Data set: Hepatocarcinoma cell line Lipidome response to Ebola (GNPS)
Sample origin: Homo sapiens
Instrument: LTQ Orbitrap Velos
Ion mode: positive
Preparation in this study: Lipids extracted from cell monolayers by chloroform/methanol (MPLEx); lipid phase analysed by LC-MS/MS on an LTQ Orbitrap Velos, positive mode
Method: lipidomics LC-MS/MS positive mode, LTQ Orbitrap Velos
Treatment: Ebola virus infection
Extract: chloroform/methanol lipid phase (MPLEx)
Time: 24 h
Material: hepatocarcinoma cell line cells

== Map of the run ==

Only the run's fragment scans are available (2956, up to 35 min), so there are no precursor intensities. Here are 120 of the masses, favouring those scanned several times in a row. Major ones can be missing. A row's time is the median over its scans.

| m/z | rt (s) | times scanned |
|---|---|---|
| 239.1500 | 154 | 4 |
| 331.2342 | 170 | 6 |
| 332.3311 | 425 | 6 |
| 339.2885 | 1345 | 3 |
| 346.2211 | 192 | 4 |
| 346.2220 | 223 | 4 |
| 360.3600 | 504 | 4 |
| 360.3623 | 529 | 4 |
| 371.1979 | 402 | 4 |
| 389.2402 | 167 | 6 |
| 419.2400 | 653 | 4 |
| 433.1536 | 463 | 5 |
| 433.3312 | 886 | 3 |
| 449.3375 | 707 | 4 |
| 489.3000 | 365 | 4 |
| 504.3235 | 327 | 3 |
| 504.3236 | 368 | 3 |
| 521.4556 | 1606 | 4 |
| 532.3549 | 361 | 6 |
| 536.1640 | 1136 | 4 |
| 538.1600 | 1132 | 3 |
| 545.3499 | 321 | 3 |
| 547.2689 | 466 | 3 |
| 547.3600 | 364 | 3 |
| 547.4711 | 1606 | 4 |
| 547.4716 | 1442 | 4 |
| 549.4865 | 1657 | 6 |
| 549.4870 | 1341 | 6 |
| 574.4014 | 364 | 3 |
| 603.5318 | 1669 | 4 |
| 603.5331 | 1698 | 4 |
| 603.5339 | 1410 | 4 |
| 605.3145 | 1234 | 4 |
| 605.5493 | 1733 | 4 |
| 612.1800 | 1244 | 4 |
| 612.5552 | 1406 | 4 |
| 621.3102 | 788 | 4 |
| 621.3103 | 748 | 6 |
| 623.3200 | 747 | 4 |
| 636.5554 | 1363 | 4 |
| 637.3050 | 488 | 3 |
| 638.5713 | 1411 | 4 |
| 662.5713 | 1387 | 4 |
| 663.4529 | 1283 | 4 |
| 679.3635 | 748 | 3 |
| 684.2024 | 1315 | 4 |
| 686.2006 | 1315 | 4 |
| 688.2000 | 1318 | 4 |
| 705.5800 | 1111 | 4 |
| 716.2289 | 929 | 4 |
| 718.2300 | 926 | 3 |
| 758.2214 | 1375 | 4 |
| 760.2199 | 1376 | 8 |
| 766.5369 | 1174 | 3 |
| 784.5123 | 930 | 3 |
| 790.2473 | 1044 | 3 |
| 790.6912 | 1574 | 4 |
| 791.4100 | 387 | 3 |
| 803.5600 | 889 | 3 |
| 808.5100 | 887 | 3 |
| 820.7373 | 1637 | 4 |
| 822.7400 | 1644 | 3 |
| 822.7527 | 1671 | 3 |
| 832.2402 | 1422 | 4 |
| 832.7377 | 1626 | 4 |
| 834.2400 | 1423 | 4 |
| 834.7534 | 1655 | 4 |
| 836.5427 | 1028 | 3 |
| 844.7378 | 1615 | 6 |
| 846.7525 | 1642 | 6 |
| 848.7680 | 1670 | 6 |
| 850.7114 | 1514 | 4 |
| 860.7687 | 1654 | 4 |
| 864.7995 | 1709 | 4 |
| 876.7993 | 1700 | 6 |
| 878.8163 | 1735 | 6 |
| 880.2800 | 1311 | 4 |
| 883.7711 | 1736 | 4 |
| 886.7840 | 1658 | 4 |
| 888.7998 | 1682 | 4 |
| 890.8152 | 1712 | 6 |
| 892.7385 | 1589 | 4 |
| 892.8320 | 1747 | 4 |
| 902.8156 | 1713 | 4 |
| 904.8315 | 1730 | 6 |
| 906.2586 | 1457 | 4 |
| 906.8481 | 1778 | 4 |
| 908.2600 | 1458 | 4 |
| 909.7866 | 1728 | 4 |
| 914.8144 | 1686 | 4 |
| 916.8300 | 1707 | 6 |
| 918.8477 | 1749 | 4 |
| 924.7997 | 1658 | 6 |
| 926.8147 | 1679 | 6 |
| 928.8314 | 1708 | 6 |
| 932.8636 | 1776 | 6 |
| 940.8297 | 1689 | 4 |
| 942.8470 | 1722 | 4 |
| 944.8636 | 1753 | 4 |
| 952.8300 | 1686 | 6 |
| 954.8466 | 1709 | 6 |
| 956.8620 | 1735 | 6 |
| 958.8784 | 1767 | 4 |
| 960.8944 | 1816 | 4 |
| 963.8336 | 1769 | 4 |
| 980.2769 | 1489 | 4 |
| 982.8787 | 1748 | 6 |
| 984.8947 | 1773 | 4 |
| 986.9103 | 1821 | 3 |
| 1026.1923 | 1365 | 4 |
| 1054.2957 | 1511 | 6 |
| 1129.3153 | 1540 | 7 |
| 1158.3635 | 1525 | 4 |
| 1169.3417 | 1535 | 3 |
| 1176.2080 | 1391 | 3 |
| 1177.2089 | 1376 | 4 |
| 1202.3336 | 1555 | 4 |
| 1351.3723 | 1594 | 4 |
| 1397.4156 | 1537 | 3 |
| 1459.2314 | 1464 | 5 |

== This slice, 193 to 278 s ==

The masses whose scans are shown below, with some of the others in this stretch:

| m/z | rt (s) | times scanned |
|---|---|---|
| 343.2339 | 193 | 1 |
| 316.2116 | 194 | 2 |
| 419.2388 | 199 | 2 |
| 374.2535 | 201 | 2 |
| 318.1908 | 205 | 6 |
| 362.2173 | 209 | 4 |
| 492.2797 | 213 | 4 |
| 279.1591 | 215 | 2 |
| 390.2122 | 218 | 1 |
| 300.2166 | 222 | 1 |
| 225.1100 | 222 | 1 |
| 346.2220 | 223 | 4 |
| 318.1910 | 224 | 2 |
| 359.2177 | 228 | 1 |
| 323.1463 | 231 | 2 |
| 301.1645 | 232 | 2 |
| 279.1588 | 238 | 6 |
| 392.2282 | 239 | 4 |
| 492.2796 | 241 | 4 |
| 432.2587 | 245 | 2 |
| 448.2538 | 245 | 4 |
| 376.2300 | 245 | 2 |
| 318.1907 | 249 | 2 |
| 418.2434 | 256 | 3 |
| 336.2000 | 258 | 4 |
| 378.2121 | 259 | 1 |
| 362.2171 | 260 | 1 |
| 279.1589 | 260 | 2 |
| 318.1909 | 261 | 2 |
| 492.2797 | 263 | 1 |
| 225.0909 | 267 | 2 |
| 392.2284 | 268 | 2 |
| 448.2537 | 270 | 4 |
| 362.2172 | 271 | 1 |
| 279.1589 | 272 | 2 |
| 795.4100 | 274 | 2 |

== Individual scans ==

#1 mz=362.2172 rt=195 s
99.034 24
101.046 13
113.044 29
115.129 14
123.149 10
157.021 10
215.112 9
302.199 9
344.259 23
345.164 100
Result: Composition C17H32NO7+; not identified further. A better scan would help confirm this. Much of the strong signal is not assigned to this ion.

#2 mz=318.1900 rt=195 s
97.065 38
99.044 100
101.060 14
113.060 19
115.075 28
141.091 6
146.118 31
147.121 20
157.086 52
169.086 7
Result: Composition C15H28NO6+; not identified further.
Peak assignments: 169.086 = C9H13O3+; 157.086 = C8H13O3+; 141.091 = C8H13O2+; 115.075 = C6H11O2+; 113.060 = C6H9O2+; 101.060 = C5H9O2+; 99.044 = C5H7O2+; 97.065 = C6H9O+

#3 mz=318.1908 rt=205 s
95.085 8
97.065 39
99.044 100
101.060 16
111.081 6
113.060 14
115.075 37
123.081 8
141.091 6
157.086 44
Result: C15H28NO6+; most likely C15H24O6 as [M+NH4]+. No structure assigned.
Peak assignments: 157.086 = C8H13O3+; 141.091 = C8H13O2+; 123.081 = C8H11O+; 115.075 = C6H11O2+; 113.060 = C6H9O2+; 111.081 = C7H11O+; 101.060 = C5H9O2+; 99.044 = C5H7O2+; 97.065 = C6H9O+; 95.085 = C7H11+

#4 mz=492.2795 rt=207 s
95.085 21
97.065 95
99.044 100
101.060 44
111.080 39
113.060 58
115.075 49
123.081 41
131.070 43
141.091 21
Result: Composition C23H42NO10+; not identified further.
Peak assignments: 141.091 = C8H13O2+; 131.070 = C6H11O3+; 123.081 = C8H11O+; 115.075 = C6H11O2+; 113.060 = C6H9O2+; 111.080 = C7H11O+; 101.060 = C5H9O2+; 99.044 = C5H7O2+; 97.065 = C6H9O+; 95.085 = C7H11+

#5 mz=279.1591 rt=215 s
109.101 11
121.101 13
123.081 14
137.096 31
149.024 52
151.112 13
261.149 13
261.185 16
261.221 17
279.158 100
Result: C16H23O4+; most likely C16H22O4 as [M+H]+. No structure assigned.
Peak assignments: 279.158 = C16H23O4+ (precursor); 261.149 = C16H21O3+ (H2O lost); 151.112 = C10H15O+; 149.024 = C8H5O3+; 137.096 = C9H13O+; 123.081 = C8H11O+; 121.101 = C9H13+; 109.101 = C8H13+
Candidates for C16H22O4 [M+H]+, with the chance of each: Dibutyl phthalate, CCCCOC(=O)c1ccccc1C(=O)OCCCC 0.12; Octyl hydrogen phthalate, CCCCCCCCOC(=O)c1ccccc1C(=O)O 0.05; something else 0.83

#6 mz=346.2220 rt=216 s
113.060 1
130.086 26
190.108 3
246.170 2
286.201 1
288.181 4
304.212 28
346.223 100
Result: Best ion formula, uncertain: C17H32NO6+.
Peak assignments: 346.223 = C17H32NO6+ (precursor); 304.212 = C15H30NO5+ (C2H2O lost); 288.181 = C14H26NO5+ (C3H6O lost); 286.201 = C15H28NO4+ (C2H4O2 lost); 246.170 = C12H24NO4+; 190.108 = C8H16NO4+; 130.086 = C6H12NO2+

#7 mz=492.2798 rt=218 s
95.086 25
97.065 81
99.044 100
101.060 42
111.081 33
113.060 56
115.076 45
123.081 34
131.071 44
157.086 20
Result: Composition C23H42NO10+; not identified further.
Peak assignments: 157.086 = C8H13O3+; 131.071 = C6H11O3+; 123.081 = C8H11O+; 115.076 = C6H11O2+; 113.060 = C6H9O2+; 111.081 = C7H11O+; 101.060 = C5H9O2+; 99.044 = C5H7O2+; 97.065 = C6H9O+; 95.086 = C7H11+

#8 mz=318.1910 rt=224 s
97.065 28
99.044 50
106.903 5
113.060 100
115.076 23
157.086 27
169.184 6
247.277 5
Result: C15H28NO6+; most likely C15H24O6 as [M+NH4]+. No structure assigned.
Peak assignments: 157.086 = C8H13O3+; 115.076 = C6H11O2+; 113.060 = C6H9O2+; 99.044 = C5H7O2+; 97.065 = C6H9O+

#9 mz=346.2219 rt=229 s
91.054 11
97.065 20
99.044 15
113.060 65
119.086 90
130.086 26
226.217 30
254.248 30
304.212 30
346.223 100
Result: Composition C17H32NO6+; not identified further.
Peak assignments: 346.223 = C17H32NO6+ (precursor); 304.212 = C15H30NO5+ (C2H2O lost); 226.217 = C14H28NO+; 119.086 = C9H11+; 113.060 = C6H9O2+; 99.044 = C5H7O2+; 97.065 = C6H9O+; 91.054 = C7H7+

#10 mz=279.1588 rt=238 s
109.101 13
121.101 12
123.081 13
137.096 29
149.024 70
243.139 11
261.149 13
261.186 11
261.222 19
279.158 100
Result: Composition C16H23O4+; not identified further. Class: Benzene and substituted derivatives.
Peak assignments: 279.158 = C16H23O4+ (precursor); 261.149 = C16H21O3+ (H2O lost); 243.139 = C16H19O2+ (2 H2O lost); 149.024 = C8H5O3+; 137.096 = C9H13O+; 123.081 = C8H11O+; 121.101 = C9H13+; 109.101 = C8H13+

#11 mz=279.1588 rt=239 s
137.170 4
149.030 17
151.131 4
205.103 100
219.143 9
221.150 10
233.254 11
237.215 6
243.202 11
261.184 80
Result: Composition C16H23O4+; not identified further. A better scan would help confirm this. Much of the strong signal is not assigned to this ion.

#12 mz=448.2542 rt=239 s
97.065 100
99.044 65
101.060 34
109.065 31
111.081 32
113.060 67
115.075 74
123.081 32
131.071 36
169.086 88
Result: Best ion formula, uncertain: C21H38NO9+.
Peak assignments: 169.086 = C9H13O3+; 131.071 = C6H11O3+; 123.081 = C8H11O+; 115.075 = C6H11O2+; 113.060 = C6H9O2+; 111.081 = C7H11O+; 109.065 = C7H9O+; 101.060 = C5H9O2+; 99.044 = C5H7O2+; 97.065 = C6H9O+

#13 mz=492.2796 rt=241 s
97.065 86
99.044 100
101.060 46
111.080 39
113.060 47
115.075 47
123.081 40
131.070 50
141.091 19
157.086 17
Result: Composition C23H42NO10+; not identified further.
Peak assignments: 157.086 = C8H13O3+; 141.091 = C8H13O2+; 131.070 = C6H11O3+; 123.081 = C8H11O+; 115.075 = C6H11O2+; 113.060 = C6H9O2+; 111.080 = C7H11O+; 101.060 = C5H9O2+; 99.044 = C5H7O2+; 97.065 = C6H9O+

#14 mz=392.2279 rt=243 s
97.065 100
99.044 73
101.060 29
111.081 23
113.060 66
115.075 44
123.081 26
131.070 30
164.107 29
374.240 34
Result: Best ion formula, uncertain: C18H34NO8+.
Peak assignments: 164.107 = C10H14NO+; 131.070 = C6H11O3+; 123.081 = C8H11O+; 115.075 = C6H11O2+; 113.060 = C6H9O2+; 111.081 = C7H11O+; 101.060 = C5H9O2+; 99.044 = C5H7O2+; 97.065 = C6H9O+

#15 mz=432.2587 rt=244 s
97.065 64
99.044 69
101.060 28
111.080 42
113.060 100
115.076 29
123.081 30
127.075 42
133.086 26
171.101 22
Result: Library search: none. Formula candidates: C21H38NO8+, score 0.84. If C21H38NO8+: peaks explained: 171.101 C9H15O3+, 133.086 C6H13O3+, 127.075 C7H11O2+, 123.081 C8H11O+, 115.076 C6H11O2+, 113.060 C6H9O2+, 111.080 C7H11O+, 101.060 C5H9O2+, 99.044 C5H7O2+, 97.065 C6H9O+.

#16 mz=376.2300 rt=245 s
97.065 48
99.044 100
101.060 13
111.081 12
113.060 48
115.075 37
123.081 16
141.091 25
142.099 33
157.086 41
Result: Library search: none. Formula candidates: C16H35NNaO7+, score 0.79. Top candidate: [M+Na]+ of C16H35NO7. If C16H35NNaO7+: assigned ions: 157.086 C8H13O3+, 141.091 C8H13O2+, 123.081 C8H11O+, 115.075 C6H11O2+, 113.060 C6H9O2+, 111.081 C7H11O+, 101.060 C5H9O2+, 99.044 C5H7O2+, 97.065 C6H9O+.

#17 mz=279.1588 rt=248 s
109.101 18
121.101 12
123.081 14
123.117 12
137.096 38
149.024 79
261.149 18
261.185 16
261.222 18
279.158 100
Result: Composition C16H23O4+; not identified further. Class: Benzene and substituted derivatives.
Peak assignments: 279.158 = C16H23O4+ (precursor); 261.149 = C16H21O3+ (H2O lost); 149.024 = C8H5O3+; 137.096 = C9H13O+; 123.117 = C9H15+; 123.081 = C8H11O+; 121.101 = C9H13+; 109.101 = C8H13+

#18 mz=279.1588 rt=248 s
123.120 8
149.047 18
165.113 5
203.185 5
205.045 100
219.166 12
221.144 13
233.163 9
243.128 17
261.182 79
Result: Composition C16H23O4+; not identified further. A better scan would help confirm this. Much of the strong signal is not assigned to this ion.

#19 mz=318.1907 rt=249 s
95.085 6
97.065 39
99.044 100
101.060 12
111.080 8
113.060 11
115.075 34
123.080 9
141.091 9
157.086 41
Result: C15H28NO6+; most likely C15H24O6 as [M+NH4]+. No structure assigned.
Peak assignments: 157.086 = C8H13O3+; 141.091 = C8H13O2+; 123.080 = C8H11O+; 115.075 = C6H11O2+; 113.060 = C6H9O2+; 111.080 = C7H11O+; 101.060 = C5H9O2+; 99.044 = C5H7O2+; 97.065 = C6H9O+; 95.085 = C7H11+

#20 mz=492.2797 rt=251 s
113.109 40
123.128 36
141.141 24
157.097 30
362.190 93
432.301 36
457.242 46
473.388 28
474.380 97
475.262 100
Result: Composition C23H42NO10+; not identified further. A better scan would help confirm this. Much of the strong signal is not assigned to this ion.

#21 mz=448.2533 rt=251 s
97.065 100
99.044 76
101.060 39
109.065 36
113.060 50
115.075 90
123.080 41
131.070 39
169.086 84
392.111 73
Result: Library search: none. Formula candidates: C21H38NO9+, score 0.69. Top candidate: [M+NH4]+ of C21H34O9. If C21H38NO9+: assigned product ions: 169.086 C9H13O3+, 131.070 C6H11O3+, 123.080 C8H11O+, 115.075 C6H11O2+, 113.060 C6H9O2+, 109.065 C7H9O+, 101.060 C5H9O2+, 99.044 C5H7O2+, 97.065 C6H9O+.

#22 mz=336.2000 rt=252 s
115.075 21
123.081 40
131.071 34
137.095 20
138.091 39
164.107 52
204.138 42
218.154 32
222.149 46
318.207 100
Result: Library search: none. Formula: undetermined. By mass alone: 164.107 C10H14NO+, 138.091 C8H12NO+, 131.071 C6H11O3+, 123.081 C8H11O+, 115.075 C6H11O2+.

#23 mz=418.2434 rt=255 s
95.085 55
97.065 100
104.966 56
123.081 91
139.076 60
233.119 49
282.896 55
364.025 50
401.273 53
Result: Best ion formula, uncertain: C20H36NO8+.
Peak assignments: 139.076 = C8H11O2+; 123.081 = C8H11O+; 97.065 = C6H9O+; 95.085 = C7H11+
Candidates for C20H32O8 [M+NH4]+, with the chance of each: Pieristoxin G, CC1(O)CC23C(O)C1CCC2(O)C(C)(O)C1C2OC2C(C)(C)C1(O)C(O)C3O 0.16; something else 0.84

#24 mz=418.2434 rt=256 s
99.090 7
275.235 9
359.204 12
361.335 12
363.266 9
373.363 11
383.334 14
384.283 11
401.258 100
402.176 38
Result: Best ion formula, uncertain: C20H36NO8+. A better scan would help confirm this. Much of the strong signal is not assigned to this ion.

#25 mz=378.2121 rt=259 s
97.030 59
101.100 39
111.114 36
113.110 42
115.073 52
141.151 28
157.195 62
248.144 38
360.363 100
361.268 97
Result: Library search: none. Formula: undetermined. By mass alone: 157.195 C11H25+.

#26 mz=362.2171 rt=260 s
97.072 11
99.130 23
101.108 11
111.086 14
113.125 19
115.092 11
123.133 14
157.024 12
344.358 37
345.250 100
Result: Composition C17H32NO7+; not identified further. A better scan would help confirm this. Much of the strong signal is not assigned to this ion.

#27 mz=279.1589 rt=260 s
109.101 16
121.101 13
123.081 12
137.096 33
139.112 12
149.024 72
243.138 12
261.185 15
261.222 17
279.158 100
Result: C16H23O4+; most likely C16H22O4 as [M+H]+. No structure assigned. Class: Benzene and substituted derivatives.
Peak assignments: 279.158 = C16H23O4+ (precursor); 243.138 = C16H19O2+ (2 H2O lost); 149.024 = C8H5O3+; 139.112 = C9H15O+; 137.096 = C9H13O+; 123.081 = C8H11O+; 121.101 = C9H13+; 109.101 = C8H13+

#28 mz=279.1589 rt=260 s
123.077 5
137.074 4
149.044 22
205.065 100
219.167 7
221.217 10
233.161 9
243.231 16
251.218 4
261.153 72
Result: Best ion formula, uncertain: C16H23O4+. Much of the strong signal is not assigned to this ion.

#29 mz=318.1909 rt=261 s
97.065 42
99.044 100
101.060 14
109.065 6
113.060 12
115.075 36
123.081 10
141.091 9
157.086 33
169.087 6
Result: C15H28NO6+; most likely C15H24O6 as [M+NH4]+. No structure assigned.
Peak assignments: 169.087 = C9H13O3+; 157.086 = C8H13O3+; 141.091 = C8H13O2+; 123.081 = C8H11O+; 115.075 = C6H11O2+; 113.060 = C6H9O2+; 109.065 = C7H9O+; 101.060 = C5H9O2+; 99.044 = C5H7O2+; 97.065 = C6H9O+
Candidates for C15H24O6 [M+NH4]+, with the chance of each: CC=COC1C(C2COC(C)(C)O2)OC2OC(C)(C)OC21 0.11; something else 0.89

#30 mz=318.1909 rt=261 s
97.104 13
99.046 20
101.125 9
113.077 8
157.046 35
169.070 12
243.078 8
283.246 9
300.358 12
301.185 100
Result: Composition C15H28NO6+; not identified further. A better scan would help confirm this. Much of the strong signal is not assigned to this ion.

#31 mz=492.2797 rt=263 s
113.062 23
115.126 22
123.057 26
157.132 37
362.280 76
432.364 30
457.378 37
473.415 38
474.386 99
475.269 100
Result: Composition C23H42NO10+; not identified further. A better scan would help confirm this. Much of the strong signal is not assigned to this ion.

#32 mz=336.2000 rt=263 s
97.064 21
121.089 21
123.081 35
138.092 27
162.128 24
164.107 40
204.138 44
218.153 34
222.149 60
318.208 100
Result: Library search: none. Formula: undetermined. By mass alone: 164.107 C10H14NO+, 162.128 C11H16N+, 138.092 C8H12NO+, 123.081 C8H11O+.

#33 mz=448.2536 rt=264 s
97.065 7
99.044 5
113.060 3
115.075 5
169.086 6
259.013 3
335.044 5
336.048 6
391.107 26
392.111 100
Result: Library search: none. Formula: undetermined. By mass alone: 169.086 C9H13O3+, 115.075 C6H11O2+, 97.065 C6H9O+.

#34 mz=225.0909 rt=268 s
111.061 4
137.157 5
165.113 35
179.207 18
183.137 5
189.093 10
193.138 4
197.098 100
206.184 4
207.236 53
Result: Composition C15H13O2+; not identified further. A better scan would help confirm this. Much of the strong signal is not assigned to this ion.

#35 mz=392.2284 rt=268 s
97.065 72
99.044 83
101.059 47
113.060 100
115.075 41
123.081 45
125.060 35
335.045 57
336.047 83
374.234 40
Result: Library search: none. Formula: undetermined. By mass alone: 125.060 C7H9O2+, 123.081 C8H11O+, 115.075 C6H11O2+, 113.060 C6H9O2+, 99.044 C5H7O2+, 97.065 C6H9O+.

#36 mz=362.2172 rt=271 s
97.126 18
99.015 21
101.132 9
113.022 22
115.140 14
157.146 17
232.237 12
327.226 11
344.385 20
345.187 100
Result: Composition C17H32NO7+; not identified further. A better scan would help confirm this.

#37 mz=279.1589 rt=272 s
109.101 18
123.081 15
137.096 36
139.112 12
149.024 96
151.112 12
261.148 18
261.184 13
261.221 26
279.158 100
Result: Composition C16H23O4+; not identified further. Class: Benzene and substituted derivatives.
Peak assignments: 279.158 = C16H23O4+ (precursor); 261.148 = C16H21O3+ (H2O lost); 151.112 = C10H15O+; 149.024 = C8H5O3+; 139.112 = C9H15O+; 137.096 = C9H13O+; 123.081 = C8H11O+; 109.101 = C8H13+

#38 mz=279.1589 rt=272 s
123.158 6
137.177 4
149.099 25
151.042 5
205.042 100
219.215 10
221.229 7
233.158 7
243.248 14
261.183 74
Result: Composition C16H23O4+; not identified further. A better scan would help confirm this. Much of the strong signal is not assigned to this ion.

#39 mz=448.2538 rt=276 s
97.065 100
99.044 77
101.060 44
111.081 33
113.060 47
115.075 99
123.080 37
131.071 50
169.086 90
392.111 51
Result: Best ion formula, uncertain: C21H38NO9+.
Peak assignments: 169.086 = C9H13O3+; 131.071 = C6H11O3+; 123.080 = C8H11O+; 115.075 = C6H11O2+; 113.060 = C6H9O2+; 111.081 = C7H11O+; 101.060 = C5H9O2+; 99.044 = C5H7O2+; 97.065 = C6H9O+

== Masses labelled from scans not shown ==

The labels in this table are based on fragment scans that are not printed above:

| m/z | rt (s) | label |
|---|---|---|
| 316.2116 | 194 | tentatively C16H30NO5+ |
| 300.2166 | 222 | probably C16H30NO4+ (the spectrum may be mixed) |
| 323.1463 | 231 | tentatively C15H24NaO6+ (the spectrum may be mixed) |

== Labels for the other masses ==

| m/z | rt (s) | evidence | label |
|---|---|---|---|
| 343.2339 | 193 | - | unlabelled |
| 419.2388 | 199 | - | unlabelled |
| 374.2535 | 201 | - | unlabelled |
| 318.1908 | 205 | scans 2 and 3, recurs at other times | probably C15H24O6 [M+NH4]+ (perhaps background, or a peak's tail) |
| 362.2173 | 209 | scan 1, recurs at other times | probably C17H32NO7+ (the spectrum may be mixed) (perhaps background, or a peak's tail) |
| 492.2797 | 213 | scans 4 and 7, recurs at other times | C23H42NO10+ (perhaps background, or a peak's tail) |
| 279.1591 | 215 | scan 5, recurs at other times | probably C16H22O4 [M+H]+ (perhaps background, or a peak's tail) |
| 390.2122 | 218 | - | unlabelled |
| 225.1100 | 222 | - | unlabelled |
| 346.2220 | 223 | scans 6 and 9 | tentatively C17H32NO6+ |
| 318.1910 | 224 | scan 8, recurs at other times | probably C15H24O6 [M+NH4]+ (perhaps background, or a peak's tail) |
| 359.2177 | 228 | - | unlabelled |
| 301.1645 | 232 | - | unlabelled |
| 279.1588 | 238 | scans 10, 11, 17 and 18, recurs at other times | C16H23O4+ (perhaps background, or a peak's tail) |
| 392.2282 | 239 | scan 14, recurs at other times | tentatively C18H34NO8+ (perhaps background, or a peak's tail) |
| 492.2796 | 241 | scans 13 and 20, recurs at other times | C23H42NO10+ (perhaps background, or a peak's tail) |
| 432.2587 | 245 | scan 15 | unlabelled |
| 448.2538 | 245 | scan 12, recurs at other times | tentatively C21H38NO9+ (perhaps background, or a peak's tail) |
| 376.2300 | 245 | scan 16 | unlabelled |
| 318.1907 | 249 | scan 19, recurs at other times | probably C15H24O6 [M+NH4]+ (perhaps background, or a peak's tail) |
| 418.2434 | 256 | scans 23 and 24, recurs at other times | tentatively C20H36NO8+ (perhaps background, or a peak's tail) |
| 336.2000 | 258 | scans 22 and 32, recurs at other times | unlabelled (perhaps background, or a peak's tail) |
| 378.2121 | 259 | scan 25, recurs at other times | unlabelled (perhaps background, or a peak's tail) |
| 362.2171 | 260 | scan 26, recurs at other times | probably C17H32NO7+ (the spectrum may be mixed) (perhaps background, or a peak's tail) |
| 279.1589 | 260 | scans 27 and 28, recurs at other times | probably C16H22O4 [M+H]+ (perhaps background, or a peak's tail) |
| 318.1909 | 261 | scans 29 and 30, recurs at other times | probably C15H24O6 [M+NH4]+ (perhaps background, or a peak's tail) |
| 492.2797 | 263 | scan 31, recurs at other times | probably C23H42NO10+ (the spectrum may be mixed) (perhaps background, or a peak's tail) |
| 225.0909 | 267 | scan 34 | probably C15H13O2+ (the spectrum may be mixed) |
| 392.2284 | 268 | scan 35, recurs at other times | unlabelled (perhaps background, or a peak's tail) |
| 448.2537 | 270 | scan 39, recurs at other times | tentatively C21H38NO9+ (perhaps background, or a peak's tail) |
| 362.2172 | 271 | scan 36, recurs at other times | probably C17H32NO7+ (perhaps background, or a peak's tail) |
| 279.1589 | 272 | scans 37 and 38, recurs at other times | C16H23O4+ (perhaps background, or a peak's tail) |
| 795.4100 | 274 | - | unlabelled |